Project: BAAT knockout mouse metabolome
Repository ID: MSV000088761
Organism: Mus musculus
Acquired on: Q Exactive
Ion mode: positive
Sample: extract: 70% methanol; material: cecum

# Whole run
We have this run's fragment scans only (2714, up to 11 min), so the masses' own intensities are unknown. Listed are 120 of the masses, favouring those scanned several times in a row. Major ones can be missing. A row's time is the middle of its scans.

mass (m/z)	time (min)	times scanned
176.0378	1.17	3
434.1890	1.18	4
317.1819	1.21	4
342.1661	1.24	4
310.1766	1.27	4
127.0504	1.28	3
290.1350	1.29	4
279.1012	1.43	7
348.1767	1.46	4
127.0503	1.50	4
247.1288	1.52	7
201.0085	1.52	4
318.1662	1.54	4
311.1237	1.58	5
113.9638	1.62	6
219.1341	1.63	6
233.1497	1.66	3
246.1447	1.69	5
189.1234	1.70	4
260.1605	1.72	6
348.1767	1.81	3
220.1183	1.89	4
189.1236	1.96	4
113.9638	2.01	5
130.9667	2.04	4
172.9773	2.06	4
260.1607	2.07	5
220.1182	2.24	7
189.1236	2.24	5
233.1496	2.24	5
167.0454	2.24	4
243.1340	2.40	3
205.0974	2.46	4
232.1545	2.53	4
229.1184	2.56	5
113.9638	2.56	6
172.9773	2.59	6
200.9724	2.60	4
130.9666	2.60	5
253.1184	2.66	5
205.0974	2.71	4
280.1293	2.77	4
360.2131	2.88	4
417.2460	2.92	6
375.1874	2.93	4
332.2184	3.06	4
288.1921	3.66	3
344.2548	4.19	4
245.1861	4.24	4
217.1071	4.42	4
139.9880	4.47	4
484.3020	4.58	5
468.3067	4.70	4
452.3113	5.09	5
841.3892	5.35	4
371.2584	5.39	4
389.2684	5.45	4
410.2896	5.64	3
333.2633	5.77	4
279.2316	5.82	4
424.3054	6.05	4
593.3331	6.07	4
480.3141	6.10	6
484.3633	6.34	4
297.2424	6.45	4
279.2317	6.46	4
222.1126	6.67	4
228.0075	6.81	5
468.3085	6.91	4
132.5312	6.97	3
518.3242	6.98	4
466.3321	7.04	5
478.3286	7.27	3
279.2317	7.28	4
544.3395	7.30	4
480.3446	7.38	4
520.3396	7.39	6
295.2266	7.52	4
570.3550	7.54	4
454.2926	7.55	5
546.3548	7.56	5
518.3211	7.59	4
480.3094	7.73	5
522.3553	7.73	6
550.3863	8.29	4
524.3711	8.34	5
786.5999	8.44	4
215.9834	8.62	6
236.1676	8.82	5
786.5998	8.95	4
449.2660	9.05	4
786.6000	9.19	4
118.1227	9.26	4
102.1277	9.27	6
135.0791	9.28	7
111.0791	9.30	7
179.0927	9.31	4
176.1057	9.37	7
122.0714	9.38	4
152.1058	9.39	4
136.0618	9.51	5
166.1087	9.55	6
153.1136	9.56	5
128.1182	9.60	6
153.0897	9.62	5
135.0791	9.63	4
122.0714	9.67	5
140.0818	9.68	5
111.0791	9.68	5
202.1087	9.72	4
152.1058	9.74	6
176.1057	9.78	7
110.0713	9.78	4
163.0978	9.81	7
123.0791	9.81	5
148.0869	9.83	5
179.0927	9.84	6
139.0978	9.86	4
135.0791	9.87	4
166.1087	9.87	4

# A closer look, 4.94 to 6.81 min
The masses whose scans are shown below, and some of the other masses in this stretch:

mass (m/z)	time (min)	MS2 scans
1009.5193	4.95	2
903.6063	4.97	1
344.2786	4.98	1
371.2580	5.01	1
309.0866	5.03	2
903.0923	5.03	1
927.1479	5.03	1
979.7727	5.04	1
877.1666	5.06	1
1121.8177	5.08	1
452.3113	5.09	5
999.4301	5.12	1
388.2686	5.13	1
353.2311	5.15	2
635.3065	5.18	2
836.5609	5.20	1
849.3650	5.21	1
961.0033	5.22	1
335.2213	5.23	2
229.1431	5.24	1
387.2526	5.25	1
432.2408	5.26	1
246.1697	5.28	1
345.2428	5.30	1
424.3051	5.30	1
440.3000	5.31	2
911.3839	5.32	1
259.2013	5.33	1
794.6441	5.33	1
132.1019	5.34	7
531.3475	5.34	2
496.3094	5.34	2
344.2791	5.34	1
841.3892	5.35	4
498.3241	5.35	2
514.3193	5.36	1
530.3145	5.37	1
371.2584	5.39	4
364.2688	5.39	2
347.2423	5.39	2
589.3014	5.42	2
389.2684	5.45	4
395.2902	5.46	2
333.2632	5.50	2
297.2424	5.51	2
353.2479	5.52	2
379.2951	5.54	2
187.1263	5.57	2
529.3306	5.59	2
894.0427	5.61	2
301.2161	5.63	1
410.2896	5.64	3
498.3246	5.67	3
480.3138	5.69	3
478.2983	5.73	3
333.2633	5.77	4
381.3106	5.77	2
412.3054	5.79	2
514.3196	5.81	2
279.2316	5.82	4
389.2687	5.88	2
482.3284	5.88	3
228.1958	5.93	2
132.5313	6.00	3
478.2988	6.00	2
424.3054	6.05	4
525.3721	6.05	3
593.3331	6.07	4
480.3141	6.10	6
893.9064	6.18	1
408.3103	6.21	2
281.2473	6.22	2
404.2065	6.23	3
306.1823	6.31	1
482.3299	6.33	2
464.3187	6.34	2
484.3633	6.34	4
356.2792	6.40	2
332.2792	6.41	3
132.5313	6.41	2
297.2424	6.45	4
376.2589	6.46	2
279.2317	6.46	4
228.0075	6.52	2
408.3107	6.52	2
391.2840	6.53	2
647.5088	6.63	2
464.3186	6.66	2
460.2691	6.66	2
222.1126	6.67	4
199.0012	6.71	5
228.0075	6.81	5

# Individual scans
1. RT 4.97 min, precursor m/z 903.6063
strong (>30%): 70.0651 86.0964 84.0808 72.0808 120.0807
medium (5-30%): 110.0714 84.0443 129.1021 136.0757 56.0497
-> Fragments with one fitting formula: 136.0757 C8H10NO+, 129.1021 C6H13N2O+, 120.0807 C8H10N+, 110.0714 C5H8N3+, 86.0964 C5H12N+, 84.0808 C5H10N+, 84.0443 C4H6NO+, 72.0808 C4H10N+, 70.0651 C4H8N+, 56.0497 C3H6N+. Commonly read as 136.0757 (tyrosine immonium), 120.0807 (phenylalanine immonium), 110.0714 (histidine immonium), though other structures fit.

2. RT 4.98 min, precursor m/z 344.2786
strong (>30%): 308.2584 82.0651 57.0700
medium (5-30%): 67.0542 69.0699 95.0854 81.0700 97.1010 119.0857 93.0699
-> Composition C19H38NO4+; not identified further.
Annotated peaks: 308.2584: C19H34NO2+ | 119.0857: C9H11+ | 97.1010: C7H13+ | 95.0854: C7H11+ | 93.0699: C7H9+ | 82.0651: C5H8N+ | 81.0700: C6H9+ | 69.0699: C5H9+ | 67.0542: C5H7+ | 57.0700: C4H9+

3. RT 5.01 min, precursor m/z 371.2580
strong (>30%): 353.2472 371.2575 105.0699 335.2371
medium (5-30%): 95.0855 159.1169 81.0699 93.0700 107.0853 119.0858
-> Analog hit: 9-acetyl-17-hydroxy-10,14-dimethyl-20-oxahexacyclo[11.9.0.0<2,10>.0<4,9>.0<14, 19>.0<19,21>]docosane | CC(=O)C12CCCCC1CC1C3CC4OC45CC(O)CCC5(C)C3CCC12C | [M+H-H2O]+ | delta +1.9793 | +O -CH2. That gives C24H35O3+. Treat the relationship as a lead only.
Annotated peaks: 371.2575: precursor | 353.2472: C24H33O2+ | 335.2371: C24H31O+ | 159.1169: C12H15+ | 119.0858: C9H11+ | 107.0853: C8H11+ | 105.0699: C8H9+ | 95.0855: C7H11+ | 93.0700: C7H9+ | 81.0699: C6H9+

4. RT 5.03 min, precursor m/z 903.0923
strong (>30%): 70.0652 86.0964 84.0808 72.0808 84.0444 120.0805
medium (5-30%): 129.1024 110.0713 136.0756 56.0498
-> Fragments with one fitting formula: 136.0756 C8H10NO+, 129.1024 C6H13N2O+, 120.0805 C8H10N+, 110.0713 C5H8N3+, 86.0964 C5H12N+, 84.0808 C5H10N+, 84.0444 C4H6NO+, 72.0808 C4H10N+, 70.0652 C4H8N+, 56.0498 C3H6N+. Commonly read as 136.0756 (tyrosine immonium), 120.0805 (phenylalanine immonium), 110.0713 (histidine immonium), though other structures fit.

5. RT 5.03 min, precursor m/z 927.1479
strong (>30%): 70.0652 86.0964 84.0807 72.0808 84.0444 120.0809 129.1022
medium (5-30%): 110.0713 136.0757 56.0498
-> Fragments with one fitting formula: 136.0757 C8H10NO+, 129.1022 C6H13N2O+, 120.0809 C8H10N+, 110.0713 C5H8N3+, 86.0964 C5H12N+, 84.0807 C5H10N+, 84.0444 C4H6NO+, 72.0808 C4H10N+, 70.0652 C4H8N+, 56.0498 C3H6N+. Commonly read as 136.0757 (tyrosine immonium), 120.0809 (phenylalanine immonium), 110.0713 (histidine immonium), though other structures fit.

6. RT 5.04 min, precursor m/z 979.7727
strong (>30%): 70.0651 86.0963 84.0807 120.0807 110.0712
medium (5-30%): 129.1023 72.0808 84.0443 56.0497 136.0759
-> Fragments with one fitting formula: 136.0759 C8H10NO+, 129.1023 C6H13N2O+, 120.0807 C8H10N+, 110.0712 C5H8N3+, 86.0963 C5H12N+, 84.0807 C5H10N+, 84.0443 C4H6NO+, 72.0808 C4H10N+, 70.0651 C4H8N+, 56.0497 C3H6N+. Commonly read as 136.0759 (tyrosine immonium), 120.0807 (phenylalanine immonium), 110.0712 (histidine immonium), though other structures fit.

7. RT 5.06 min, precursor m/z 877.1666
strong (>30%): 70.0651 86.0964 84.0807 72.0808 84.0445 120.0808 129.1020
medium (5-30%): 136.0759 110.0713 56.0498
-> Fragments with one fitting formula: 136.0759 C8H10NO+, 129.1020 C6H13N2O+, 120.0808 C8H10N+, 110.0713 C5H8N3+, 86.0964 C5H12N+, 84.0807 C5H10N+, 84.0445 C4H6NO+, 72.0808 C4H10N+, 70.0651 C4H8N+, 56.0498 C3H6N+. Commonly read as 136.0759 (tyrosine immonium), 120.0808 (phenylalanine immonium), 110.0713 (histidine immonium), though other structures fit.

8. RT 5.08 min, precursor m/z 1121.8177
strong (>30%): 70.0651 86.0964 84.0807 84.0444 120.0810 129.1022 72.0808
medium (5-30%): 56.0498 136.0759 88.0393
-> Fragments with one fitting formula: 136.0759 C8H10NO+, 129.1022 C6H13N2O+, 120.0810 C8H10N+, 88.0393 C3H6NO2+, 86.0964 C5H12N+, 84.0807 C5H10N+, 84.0444 C4H6NO+, 72.0808 C4H10N+, 70.0651 C4H8N+, 56.0498 C3H6N+. Commonly read as 136.0759 (tyrosine immonium), 120.0810 (phenylalanine immonium), 86.0964 (leucine or isoleucine immonium), though other structures fit.

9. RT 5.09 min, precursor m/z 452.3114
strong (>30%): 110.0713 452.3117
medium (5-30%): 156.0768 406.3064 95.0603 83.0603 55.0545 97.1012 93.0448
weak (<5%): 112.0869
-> C24H42N3O5+; most likely C24H41N3O5 as [M+H]+. No structure assigned. Class: Carboxylic acids and derivatives.
Possible structures for C24H41N3O5 [M+H]+ (probability): O=C(O)CCCCCCCCCCCCCCCCC(=O)NC(Cc1cnc[nH]1)C(=O)O (in silico) 0.09 | O=C(CCCCCCCC1OC1CCCCCCCCO)NC(Cc1cnc[nH]1)C(=O)O (in silico) 0.05 | not listed 0.86
Annotated peaks: 452.3117: precursor | 406.3064: C23H40N3O3+ | 156.0768: C6H10N3O2+ | 112.0869: C5H10N3+ | 110.0713: C5H8N3+ | 97.1012: C7H13+ | 95.0603: C5H7N2+ | 93.0448: C5H5N2+ | 83.0603: C4H7N2+ | 55.0545: C4H7+

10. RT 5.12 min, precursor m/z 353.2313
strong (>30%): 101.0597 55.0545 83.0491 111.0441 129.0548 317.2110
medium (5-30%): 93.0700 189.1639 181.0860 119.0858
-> Composition C20H33O5+; not identified further.
Annotated peaks: 317.2110: C20H29O3+ | 189.1639: C14H21+ | 181.0860: C10H13O3+ | 129.0548: C6H9O3+ | 119.0858: C9H11+ | 111.0441: C6H7O2+ | 101.0597: C5H9O2+ | 93.0700: C7H9+ | 83.0491: C5H7O+ | 55.0545: C4H7+

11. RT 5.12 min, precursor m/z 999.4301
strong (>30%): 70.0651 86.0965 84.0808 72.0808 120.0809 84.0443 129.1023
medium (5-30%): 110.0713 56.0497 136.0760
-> Fragments with one fitting formula: 136.0760 C8H10NO+, 129.1023 C6H13N2O+, 120.0809 C8H10N+, 110.0713 C5H8N3+, 86.0965 C5H12N+, 84.0808 C5H10N+, 84.0443 C4H6NO+, 72.0808 C4H10N+, 70.0651 C4H8N+, 56.0497 C3H6N+. Commonly read as 136.0760 (tyrosine immonium), 120.0809 (phenylalanine immonium), 110.0713 (histidine immonium), though other structures fit.

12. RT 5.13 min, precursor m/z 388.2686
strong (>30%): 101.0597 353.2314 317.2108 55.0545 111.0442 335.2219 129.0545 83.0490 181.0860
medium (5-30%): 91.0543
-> Tentatively 6-keto-PGF1a, CCCCCC(O)C=CC1C(O)CC(O)C1CC(=O)CCCCC(=O)O (C20H34O6, [M+NH4]+). Class: Fatty Acyls.
Possible structures for C20H34O6 [M+NH4]+ (probability): 6-keto-PGF1a, CCCCCC(O)C=CC1C(O)CC(O)C1CC(=O)CCCCC(=O)O 0.60 | CCCCCC(O)C=CC1C(O)CC2OC(C(O)CCCC(=O)O)CC21 0.05 | CCCCCC=CCC(O)C=CC(O)C1CC(O)C(CCCC(=O)O)O1 0.04 | not listed 0.31
Annotated peaks: 353.2314: C20H33O5+ | 335.2219: C20H31O4+ | 317.2108: C20H29O3+ | 181.0860: C10H13O3+ | 129.0545: C6H9O3+ | 111.0442: C6H7O2+ | 101.0597: C5H9O2+ | 91.0543: C7H7+ | 83.0490: C5H7O+ | 55.0545: C4H7+

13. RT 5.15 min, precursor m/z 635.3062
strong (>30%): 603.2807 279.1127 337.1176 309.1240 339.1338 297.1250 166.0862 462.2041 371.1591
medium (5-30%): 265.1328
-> C34H43N4O8+; most likely C34H42N4O8 as [M+H]+. No structure assigned. Class: Tetrapyrroles and derivatives.
Possible structures for C34H42N4O8 [M+H]+ (probability): CCC1=C(C)C(=O)NC1Cc1[nH]c2c(c1C)C(=O)C(C(=O)OC)C2c1[nH]c(CC2NC(=O)C(CCO)=C2C)c(C)c1CCC(=O)O (in silico) 0.07 | C=CC1=C(C)C(Cc2[nH]c(C3c4[nH]c(CC5NC(=O)C(C)C5CCO)c(C)c4C(=O)C3C(=O)OC)c(CCC(=O)O)c2C)NC1=O (in silico) 0.03 | not listed 0.90
Annotated peaks: 603.2807: C33H39N4O7+ | 371.1591: C20H23N2O5+ | 339.1338: C19H19N2O4+ | 337.1176: C19H17N2O4+ | 309.1240: C18H17N2O3+ | 297.1250: C20H15N3+• | 279.1127: C17H15N2O2+ | 265.1328: C17H17N2O+ | 166.0862: C9H12NO2+

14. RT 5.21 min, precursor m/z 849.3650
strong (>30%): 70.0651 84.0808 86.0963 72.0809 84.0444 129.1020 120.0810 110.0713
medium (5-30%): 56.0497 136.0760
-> Best ion formula, uncertain: C40H62N2NaO12S2+. Another ion of the same compound would help confirm this.
Annotated peaks: 136.0760: C8H10NO+ | 129.1020: C6H13N2O+ | 120.0810: C8H10N+ | 86.0963: C5H12N+ | 84.0808: C5H10N+ | 84.0444: C4H6NO+ | 72.0809: C4H10N+ | 70.0651: C4H8N+ | 56.0497: C3H6N+

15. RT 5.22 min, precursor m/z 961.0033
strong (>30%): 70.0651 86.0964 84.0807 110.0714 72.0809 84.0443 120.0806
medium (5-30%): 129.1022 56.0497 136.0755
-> Fragments with one fitting formula: 136.0755 C8H10NO+, 129.1022 C6H13N2O+, 120.0806 C8H10N+, 110.0714 C5H8N3+, 86.0964 C5H12N+, 84.0807 C5H10N+, 84.0443 C4H6NO+, 72.0809 C4H10N+, 70.0651 C4H8N+, 56.0497 C3H6N+. Commonly read as 136.0755 (tyrosine immonium), 120.0806 (phenylalanine immonium), 110.0714 (histidine immonium), though other structures fit.

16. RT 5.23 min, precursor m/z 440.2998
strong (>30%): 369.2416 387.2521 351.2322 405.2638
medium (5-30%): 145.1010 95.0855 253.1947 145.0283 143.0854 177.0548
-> C24H42NO6+; most likely C24H38O6 as [M+NH4]+. No structure assigned. Class: Steroids and steroid derivatives.
Possible structures for C24H38O6 [M+NH4]+ (probability): CC(CCC(=O)O)C1CCC2C3C(O)CC4CC(O)CCC4(C)C3C(=O)C(O)C12C 0.18 | CC(CCC(=O)O)C1CCC2C3C(=O)C(O)C4CC(O)CCC4(C)C3CC(O)C12C 0.06 | CC(CCC(=O)O)C1CCC2C3C(O)CC4CC(O)CCC4(C)C3CC(=O)OC12C 0.06 | not listed 0.70
Annotated peaks: 405.2638: C24H37O5+ | 387.2521: C24H35O4+ | 369.2416: C24H33O3+ | 351.2322: C24H31O2+ | 177.0548: C10H9O3+ | 145.1010: C11H13+ | 145.0283: C9H5O2+ | 143.0854: C11H11+ | 95.0855: C7H11+

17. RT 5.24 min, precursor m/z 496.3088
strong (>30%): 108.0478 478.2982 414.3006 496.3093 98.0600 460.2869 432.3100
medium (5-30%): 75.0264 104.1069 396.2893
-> Composition C27H46NO5S+; not identified further. Class: Steroids and steroid derivatives.
Annotated peaks: 496.3093: precursor | 478.2982: C27H44NO4S+ | 460.2869: C27H42NO3S+ | 432.3100: C26H42NO4+ | 414.3006: C26H40NO3+ | 396.2893: C26H38NO2+ | 108.0478: C3H10NOS+ | 104.1069: C5H14NO+ | 98.0600: C5H8NO+ | 75.0264: C3H7S+

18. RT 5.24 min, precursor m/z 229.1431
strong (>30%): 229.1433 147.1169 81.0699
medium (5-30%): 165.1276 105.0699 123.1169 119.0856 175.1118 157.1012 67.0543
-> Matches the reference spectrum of FA 12:2;O2: C12H20O4, ion [M+H]+. The places of the oxygens and of any double bond are not determined. Compound class: fatty acid.
Annotated peaks: 229.1433: precursor | 175.1118: C12H15O+ | 165.1276: C11H17O+ | 157.1012: C12H13+ | 147.1169: C11H15+ | 123.1169: C9H15+ | 119.0856: C9H11+ | 105.0699: C8H9+ | 81.0699: C6H9+ | 67.0543: C5H7+

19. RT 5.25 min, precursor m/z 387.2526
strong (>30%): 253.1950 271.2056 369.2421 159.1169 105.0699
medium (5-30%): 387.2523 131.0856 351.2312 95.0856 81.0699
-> Comes out with scan 16, and the two masses fit one molecule, C24H38O6, as [M+NH4]+ there and [M+H-2H2O]+ here. The ion is then C24H35O4+.
Annotated peaks: 387.2523: precursor | 369.2421: C24H33O3+ | 351.2312: C24H31O2+ | 271.2056: C19H27O+ | 253.1950: C19H25+ | 159.1169: C12H15+ | 131.0856: C10H11+ | 105.0699: C8H9+ | 95.0856: C7H11+ | 81.0699: C6H9+

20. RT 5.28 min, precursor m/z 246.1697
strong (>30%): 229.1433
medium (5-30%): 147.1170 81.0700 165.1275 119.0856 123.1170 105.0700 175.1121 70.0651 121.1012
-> Elutes with scan 18, and together they fit one molecule, C12H20O4, as [M+H]+ there and [M+NH4]+ here. So this ion is probably C12H24NO4+.
Annotated peaks: 229.1433: C12H21O4+ | 175.1121: C12H15O+ | 165.1275: C11H17O+ | 147.1170: C11H15+ | 123.1170: C9H15+ | 121.1012: C9H13+ | 119.0856: C9H11+ | 105.0700: C8H9+ | 81.0700: C6H9+

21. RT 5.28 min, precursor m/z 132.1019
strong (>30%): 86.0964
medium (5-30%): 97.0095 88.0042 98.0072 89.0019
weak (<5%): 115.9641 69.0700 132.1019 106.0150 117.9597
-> C6H14NO2+; most likely C6H13NO2 as [M+H]+. No structure assigned. Class: Carboxylic acids and derivatives.
Possible structures for C6H13NO2 [M+H]+ (probability): Leucine, CC(C)CC(N)C(=O)O 0.13 | Isoleucine, CCC(C)C(N)C(=O)O 0.06 | Norleucine, CCCCC(N)C(=O)O 0.04 | not listed 0.77
Annotated peaks: 132.1019: precursor | 86.0964: C5H12N+

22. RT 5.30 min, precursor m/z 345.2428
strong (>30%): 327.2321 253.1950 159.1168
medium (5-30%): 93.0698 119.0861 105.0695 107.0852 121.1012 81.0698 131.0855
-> Level 3: related to the [M+H-H2O]+ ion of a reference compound, CC1(C(=O)O)CCCC2(C)C1CCC13CC(CCC21)C1(CO)OC31, with +C2H4 (+28.0313 Da). That gives C22H33O3+. The link is tentative.
Annotated peaks: 327.2321: C22H31O2+ | 253.1950: C19H25+ | 159.1168: C12H15+ | 131.0855: C10H11+ | 121.1012: C9H13+ | 119.0861: C9H11+ | 107.0852: C8H11+ | 105.0695: C8H9+ | 93.0698: C7H9+ | 81.0698: C6H9+

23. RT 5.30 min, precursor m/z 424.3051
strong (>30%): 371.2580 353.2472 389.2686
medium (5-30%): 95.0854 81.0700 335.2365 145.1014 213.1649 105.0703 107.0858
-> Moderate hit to 3-Dehydrocholic acid, CC(CCC(=O)O)C1CCC2C3C(O)CC4CC(=O)CCC4(C)C3CC(O)C12C; C24H38O5 as [M+NH4]+. The formula is firmer than the structure. Compound class: Steroids and steroid derivatives.
Annotated peaks: 371.2580: C24H35O3+ | 353.2472: C24H33O2+ | 335.2365: C24H31O+ | 145.1014: C11H13+ | 107.0858: C8H11+ | 105.0703: C8H9+ | 95.0854: C7H11+ | 81.0700: C6H9+

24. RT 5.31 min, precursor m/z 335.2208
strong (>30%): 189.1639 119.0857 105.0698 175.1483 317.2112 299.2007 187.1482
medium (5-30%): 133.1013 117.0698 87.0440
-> Composition C20H31O4+; not identified further.
Annotated peaks: 317.2112: C20H29O3+ | 299.2007: C20H27O2+ | 189.1639: C14H21+ | 187.1482: C14H19+ | 175.1483: C13H19+ | 133.1013: C10H13+ | 119.0857: C9H11+ | 117.0698: C9H9+ | 105.0698: C8H9+ | 87.0440: C4H7O2+

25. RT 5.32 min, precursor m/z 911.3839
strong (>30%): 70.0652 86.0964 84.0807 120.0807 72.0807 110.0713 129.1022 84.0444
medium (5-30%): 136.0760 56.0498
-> Fragments with one fitting formula: 136.0760 C8H10NO+, 129.1022 C6H13N2O+, 120.0807 C8H10N+, 110.0713 C5H8N3+, 86.0964 C5H12N+, 84.0807 C5H10N+, 84.0444 C4H6NO+, 72.0807 C4H10N+, 70.0652 C4H8N+, 56.0498 C3H6N+. Commonly read as 136.0760 (tyrosine immonium), 120.0807 (phenylalanine immonium), 110.0713 (histidine immonium), though other structures fit.

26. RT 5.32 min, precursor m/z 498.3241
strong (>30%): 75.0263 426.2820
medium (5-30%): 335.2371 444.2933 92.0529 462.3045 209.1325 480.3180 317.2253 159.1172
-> C27H48NO5S+; most likely C27H47NO5S as [M+H]+. No structure assigned. Class: Steroids and steroid derivatives.
Possible structures for C27H47NO5S [M+H]+ (probability): CSCCNC(=O)CCC(C)C1CCC2C3C(O)C(O)C4CC(O)CCC4(C)C3CC(O)C12C (in silico) 0.14 | CSCCNC(=O)CCC(C)C1CCC2C3C(O)CC4(O)CC(O)CCC4(C)C3CC(O)C12C (in silico) 0.03 | not listed 0.83
Annotated peaks: 462.3045: C27H44NO3S+ | 444.2933: C27H42NO2S+ | 426.2820: C27H40NOS+ | 335.2371: C24H31O+ | 317.2253: C24H29+ | 209.1325: C16H17+ | 159.1172: C12H15+ | 92.0529: C3H10NS+ | 75.0263: C3H7S+

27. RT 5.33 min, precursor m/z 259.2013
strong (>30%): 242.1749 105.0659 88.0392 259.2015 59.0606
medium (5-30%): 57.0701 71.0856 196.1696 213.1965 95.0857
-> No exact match. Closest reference: Asn-C10:0, CCCCCCCCCC(=O)NC(CC(N)=O)C(=O)O ([M+H]+ 287.1965), shifted by -27.9949 (-CO). Ion C13H27N2O3+, neutral C13H26N2O3. The link is tentative.
Annotated peaks: 259.2015: precursor | 242.1749: C13H24NO3+ | 105.0659: C3H9N2O2+ | 95.0857: C7H11+ | 88.0392: C3H6NO2+ | 71.0856: C5H11+ | 59.0606: C2H7N2+ | 57.0701: C4H9+

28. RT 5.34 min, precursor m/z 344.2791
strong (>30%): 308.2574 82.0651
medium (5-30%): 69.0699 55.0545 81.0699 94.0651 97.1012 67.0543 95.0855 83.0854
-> Composition C19H38NO4+; not identified further.
Annotated peaks: 308.2574: C19H34NO2+ | 97.1012: C7H13+ | 95.0855: C7H11+ | 94.0651: C6H8N+ | 83.0854: C6H11+ | 82.0651: C5H8N+ | 81.0699: C6H9+ | 69.0699: C5H9+ | 67.0543: C5H7+ | 55.0545: C4H7+

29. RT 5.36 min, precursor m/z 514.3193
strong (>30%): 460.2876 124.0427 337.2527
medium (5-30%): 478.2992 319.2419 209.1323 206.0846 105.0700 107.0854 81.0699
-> C27H48NO6S+; most likely C27H47NO6S as [M+H]+. No structure assigned. Class: Steroids and steroid derivatives.
Possible structures for C27H47NO6S [M+H]+ (probability): CC(CCC(=O)NCCS(C)(=O)=O)C1CCC2C3C(O)CC4CC(O)CCC4(C)C3CC(O)C12C 0.45 | CC(CCC(=O)NCCS(C)(=O)=O)C1CCC2C3C(O)C(O)C4CC(O)CCC4(C)C3CCC12C (in silico) 0.04 | not listed 0.51
Annotated peaks: 478.2992: C27H44NO4S+ | 460.2876: C27H42NO3S+ | 337.2527: C24H33O+ | 319.2419: C24H31+ | 209.1323: C16H17+ | 206.0846: C8H16NO3S+ | 124.0427: C3H10NO2S+ | 107.0854: C8H11+ | 105.0700: C8H9+ | 81.0699: C6H9+

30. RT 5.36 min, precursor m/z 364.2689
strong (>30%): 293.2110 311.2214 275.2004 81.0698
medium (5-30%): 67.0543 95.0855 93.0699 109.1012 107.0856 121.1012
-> C18H38NO6+; most likely C18H34O6 as [M+NH4]+. No structure assigned. Class: Fatty Acyls.
Possible structures for C18H34O6 [M+NH4]+ (probability): Phloionic acid, O=C(O)CCCCCCCC(O)C(O)CCCCCCCC(=O)O 0.46 | not listed 0.54
Annotated peaks: 311.2214: C18H31O4+ | 293.2110: C18H29O3+ | 275.2004: C18H27O2+ | 121.1012: C9H13+ | 109.1012: C8H13+ | 107.0856: C8H11+ | 95.0855: C7H11+ | 93.0699: C7H9+ | 81.0698: C6H9+ | 67.0543: C5H7+

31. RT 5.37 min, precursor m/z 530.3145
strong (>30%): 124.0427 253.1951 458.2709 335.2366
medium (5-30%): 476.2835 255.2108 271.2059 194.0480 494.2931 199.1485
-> C27H48NO7S+; most likely C27H47NO7S as [M+H]+. No structure assigned. Class: Steroids and steroid derivatives.
Annotated peaks: 494.2931: C27H44NO5S+ | 476.2835: C27H42NO4S+ | 458.2709: C27H40NO3S+ | 335.2366: C24H31O+ | 271.2059: C19H27O+ | 255.2108: C19H27+ | 253.1951: C19H25+ | 199.1485: C15H19+ | 194.0480: C6H12NO4S+ | 124.0427: C3H10NO2S+

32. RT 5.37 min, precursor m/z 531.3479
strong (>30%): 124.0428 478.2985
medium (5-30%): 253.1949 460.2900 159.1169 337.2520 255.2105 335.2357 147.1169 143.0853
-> Comes out with scan 29, and together they fit one molecule, C27H47NO6S, as [M+H]+ there and [M+NH4]+ here. So this ion is probably C27H51N2O6S+.
Annotated peaks: 478.2985: C27H44NO4S+ | 255.2105: C19H27+ | 253.1949: C19H25+ | 159.1169: C12H15+ | 147.1169: C11H15+ | 143.0853: C11H11+ | 124.0428: C3H10NO2S+

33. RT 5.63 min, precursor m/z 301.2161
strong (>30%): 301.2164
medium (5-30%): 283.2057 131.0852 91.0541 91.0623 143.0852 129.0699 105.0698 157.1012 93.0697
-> Composition C20H29O2+; not identified further.
Annotated peaks: 301.2164: precursor | 283.2057: C20H27O+ | 157.1012: C12H13+ | 143.0852: C11H11+ | 131.0852: C10H11+ | 129.0699: C10H9+ | 105.0698: C8H9+ | 93.0697: C7H9+ | 91.0541: C7H7+

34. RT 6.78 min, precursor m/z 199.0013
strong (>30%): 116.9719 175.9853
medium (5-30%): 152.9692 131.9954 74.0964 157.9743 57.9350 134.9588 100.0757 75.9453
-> Likely inorganic or metal-containing ion.

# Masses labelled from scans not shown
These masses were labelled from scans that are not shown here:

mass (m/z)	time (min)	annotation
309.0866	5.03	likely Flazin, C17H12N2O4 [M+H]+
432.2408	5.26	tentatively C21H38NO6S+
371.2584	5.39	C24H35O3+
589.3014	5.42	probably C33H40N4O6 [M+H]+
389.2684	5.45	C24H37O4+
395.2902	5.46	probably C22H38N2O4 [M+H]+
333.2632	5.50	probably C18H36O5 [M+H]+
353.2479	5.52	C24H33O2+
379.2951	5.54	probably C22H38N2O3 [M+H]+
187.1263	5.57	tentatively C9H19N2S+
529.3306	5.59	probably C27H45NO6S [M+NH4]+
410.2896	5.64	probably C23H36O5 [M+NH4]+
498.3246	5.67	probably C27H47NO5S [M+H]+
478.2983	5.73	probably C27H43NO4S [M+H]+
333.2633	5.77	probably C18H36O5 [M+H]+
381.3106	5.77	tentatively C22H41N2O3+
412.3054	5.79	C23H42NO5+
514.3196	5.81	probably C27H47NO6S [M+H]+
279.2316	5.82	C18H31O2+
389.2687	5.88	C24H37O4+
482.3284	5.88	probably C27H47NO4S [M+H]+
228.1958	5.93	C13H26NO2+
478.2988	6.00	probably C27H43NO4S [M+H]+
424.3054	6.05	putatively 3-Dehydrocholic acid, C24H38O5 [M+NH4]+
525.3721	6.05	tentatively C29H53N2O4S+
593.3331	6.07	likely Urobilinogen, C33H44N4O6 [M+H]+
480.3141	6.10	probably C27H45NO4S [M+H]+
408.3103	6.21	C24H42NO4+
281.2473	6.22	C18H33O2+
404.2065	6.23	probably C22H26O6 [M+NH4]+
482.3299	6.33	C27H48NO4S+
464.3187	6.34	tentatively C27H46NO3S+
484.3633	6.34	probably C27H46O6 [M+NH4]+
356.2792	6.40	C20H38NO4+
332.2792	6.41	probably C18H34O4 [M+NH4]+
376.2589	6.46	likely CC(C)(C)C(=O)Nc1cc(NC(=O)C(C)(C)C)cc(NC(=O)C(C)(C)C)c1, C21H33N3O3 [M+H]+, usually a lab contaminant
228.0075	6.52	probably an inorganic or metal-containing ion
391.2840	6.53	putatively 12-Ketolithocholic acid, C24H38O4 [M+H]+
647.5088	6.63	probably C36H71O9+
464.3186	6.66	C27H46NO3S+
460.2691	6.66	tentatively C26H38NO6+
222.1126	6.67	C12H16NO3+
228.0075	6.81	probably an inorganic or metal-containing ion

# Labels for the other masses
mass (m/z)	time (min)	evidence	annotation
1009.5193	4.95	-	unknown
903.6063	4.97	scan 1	unknown
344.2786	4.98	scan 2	C19H38NO4+
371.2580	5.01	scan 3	C24H35O3+
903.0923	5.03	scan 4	unknown
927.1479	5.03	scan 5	unknown
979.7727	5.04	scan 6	unknown
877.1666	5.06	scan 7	unknown
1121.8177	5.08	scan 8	unknown
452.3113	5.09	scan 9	probably C24H41N3O5 [M+H]+
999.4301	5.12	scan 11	unknown
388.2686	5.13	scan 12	tentatively 6-keto-PGF1a, C20H34O6 [M+NH4]+
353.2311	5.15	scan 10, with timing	probably [M+H-H2O]+ of the molecule that gives 388.2686 (tentatively 6-keto-PGF1a)
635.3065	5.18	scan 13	probably C34H42N4O8 [M+H]+
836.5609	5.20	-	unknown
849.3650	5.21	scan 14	tentatively C40H62N2NaO12S2+
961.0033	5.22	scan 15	unknown
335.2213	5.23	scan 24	C20H31O4+
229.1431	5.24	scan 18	putatively FA 12:2;O2, C12H20O4 [M+H]+
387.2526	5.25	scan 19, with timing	probably [M+H-2H2O]+ of the molecule that gives 440.3000 (C24H38O6)
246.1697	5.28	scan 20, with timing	probably [M+NH4]+ of the molecule that gives 229.1431 (putatively FA 12:2;O2)
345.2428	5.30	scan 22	C22H33O3+
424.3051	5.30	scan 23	tentatively 3-Dehydrocholic acid or an isomer, C24H38O5 [M+NH4]+
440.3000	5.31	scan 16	probably C24H38O6 [M+NH4]+
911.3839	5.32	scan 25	unknown
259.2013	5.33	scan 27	probably C13H26N2O3 [M+H]+
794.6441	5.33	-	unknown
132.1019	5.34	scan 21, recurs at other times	probably C6H13NO2 [M+H]+ (perhaps background, or a peak's tail)
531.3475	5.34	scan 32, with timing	probably [M+NH4]+ of the molecule that gives 514.3193 (C27H47NO6S)
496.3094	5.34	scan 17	C27H46NO5S+
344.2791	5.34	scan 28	C19H38NO4+
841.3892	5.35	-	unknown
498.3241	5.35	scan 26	probably C27H47NO5S [M+H]+
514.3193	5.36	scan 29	probably C27H47NO6S [M+H]+
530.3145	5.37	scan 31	probably C27H47NO7S [M+H]+
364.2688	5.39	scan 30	probably C18H34O6 [M+NH4]+
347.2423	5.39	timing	probably [M+H]+ of the molecule that gives 364.2688 (C18H34O6)
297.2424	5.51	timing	probably [M+H-2H2O]+ of the molecule that gives 333.2632 (C18H36O5)
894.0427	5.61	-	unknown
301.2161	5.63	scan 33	C20H29O2+
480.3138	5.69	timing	probably [M+H-H2O]+ of the molecule that gives 498.3246 (C27H47NO5S)
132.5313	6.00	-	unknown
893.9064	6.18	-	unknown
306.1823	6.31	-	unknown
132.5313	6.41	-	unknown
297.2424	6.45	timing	probably [M+H-H2O]+ of the molecule that gives 332.2792 (C18H34O4)
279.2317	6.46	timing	probably [M+H-2H2O]+ of the molecule that gives 332.2792 (C18H34O4)
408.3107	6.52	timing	probably [M+NH4]+ of the molecule that gives 391.2840 (putatively 12-Ketolithocholic acid)
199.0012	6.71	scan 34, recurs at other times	probably an inorganic or metal-containing ion (perhaps background, or a peak's tail)

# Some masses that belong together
- At 5.13 min, 2 masses probably come from one molecule, tentatively 6-keto-PGF1a (C20H34O6): 388.2686 [M+NH4]+ and 353.2311 [M+H-H2O]+.
- At 5.24 min, 2 masses probably come from one molecule, putatively FA 12:2;O2 (C12H20O4): 229.1431 [M+H]+ and 246.1697 [M+NH4]+.
- At 5.31 min, 2 masses probably come from one molecule, C24H38O6: 440.3000 [M+NH4]+ and 387.2526 [M+H-2H2O]+.
- At 5.36 min, 2 masses probably come from one molecule, C27H47NO6S: 514.3193 [M+H]+ and 531.3475 [M+NH4]+.
- At 5.39 min, 2 masses probably come from one molecule, C18H34O6: 364.2688 [M+NH4]+ and 347.2423 [M+H]+.
- At 5.50 min, 2 masses probably come from one molecule, C18H36O5: 333.2632 [M+H]+ and 297.2424 [M+H-2H2O]+.
- At 5.67 min, 2 masses probably come from one molecule, C27H47NO5S: 498.3246 [M+H]+ and 480.3138 [M+H-H2O]+.
- At 6.41 min, 3 masses probably come from one molecule, C18H34O4: 332.2792 [M+NH4]+, 297.2424 [M+H-H2O]+ and 279.2317 [M+H-2H2O]+.
- At 6.53 min, 2 masses probably come from one molecule, putatively 12-Ketolithocholic acid (C24H38O4): 391.2840 [M+H]+ and 408.3107 [M+NH4]+.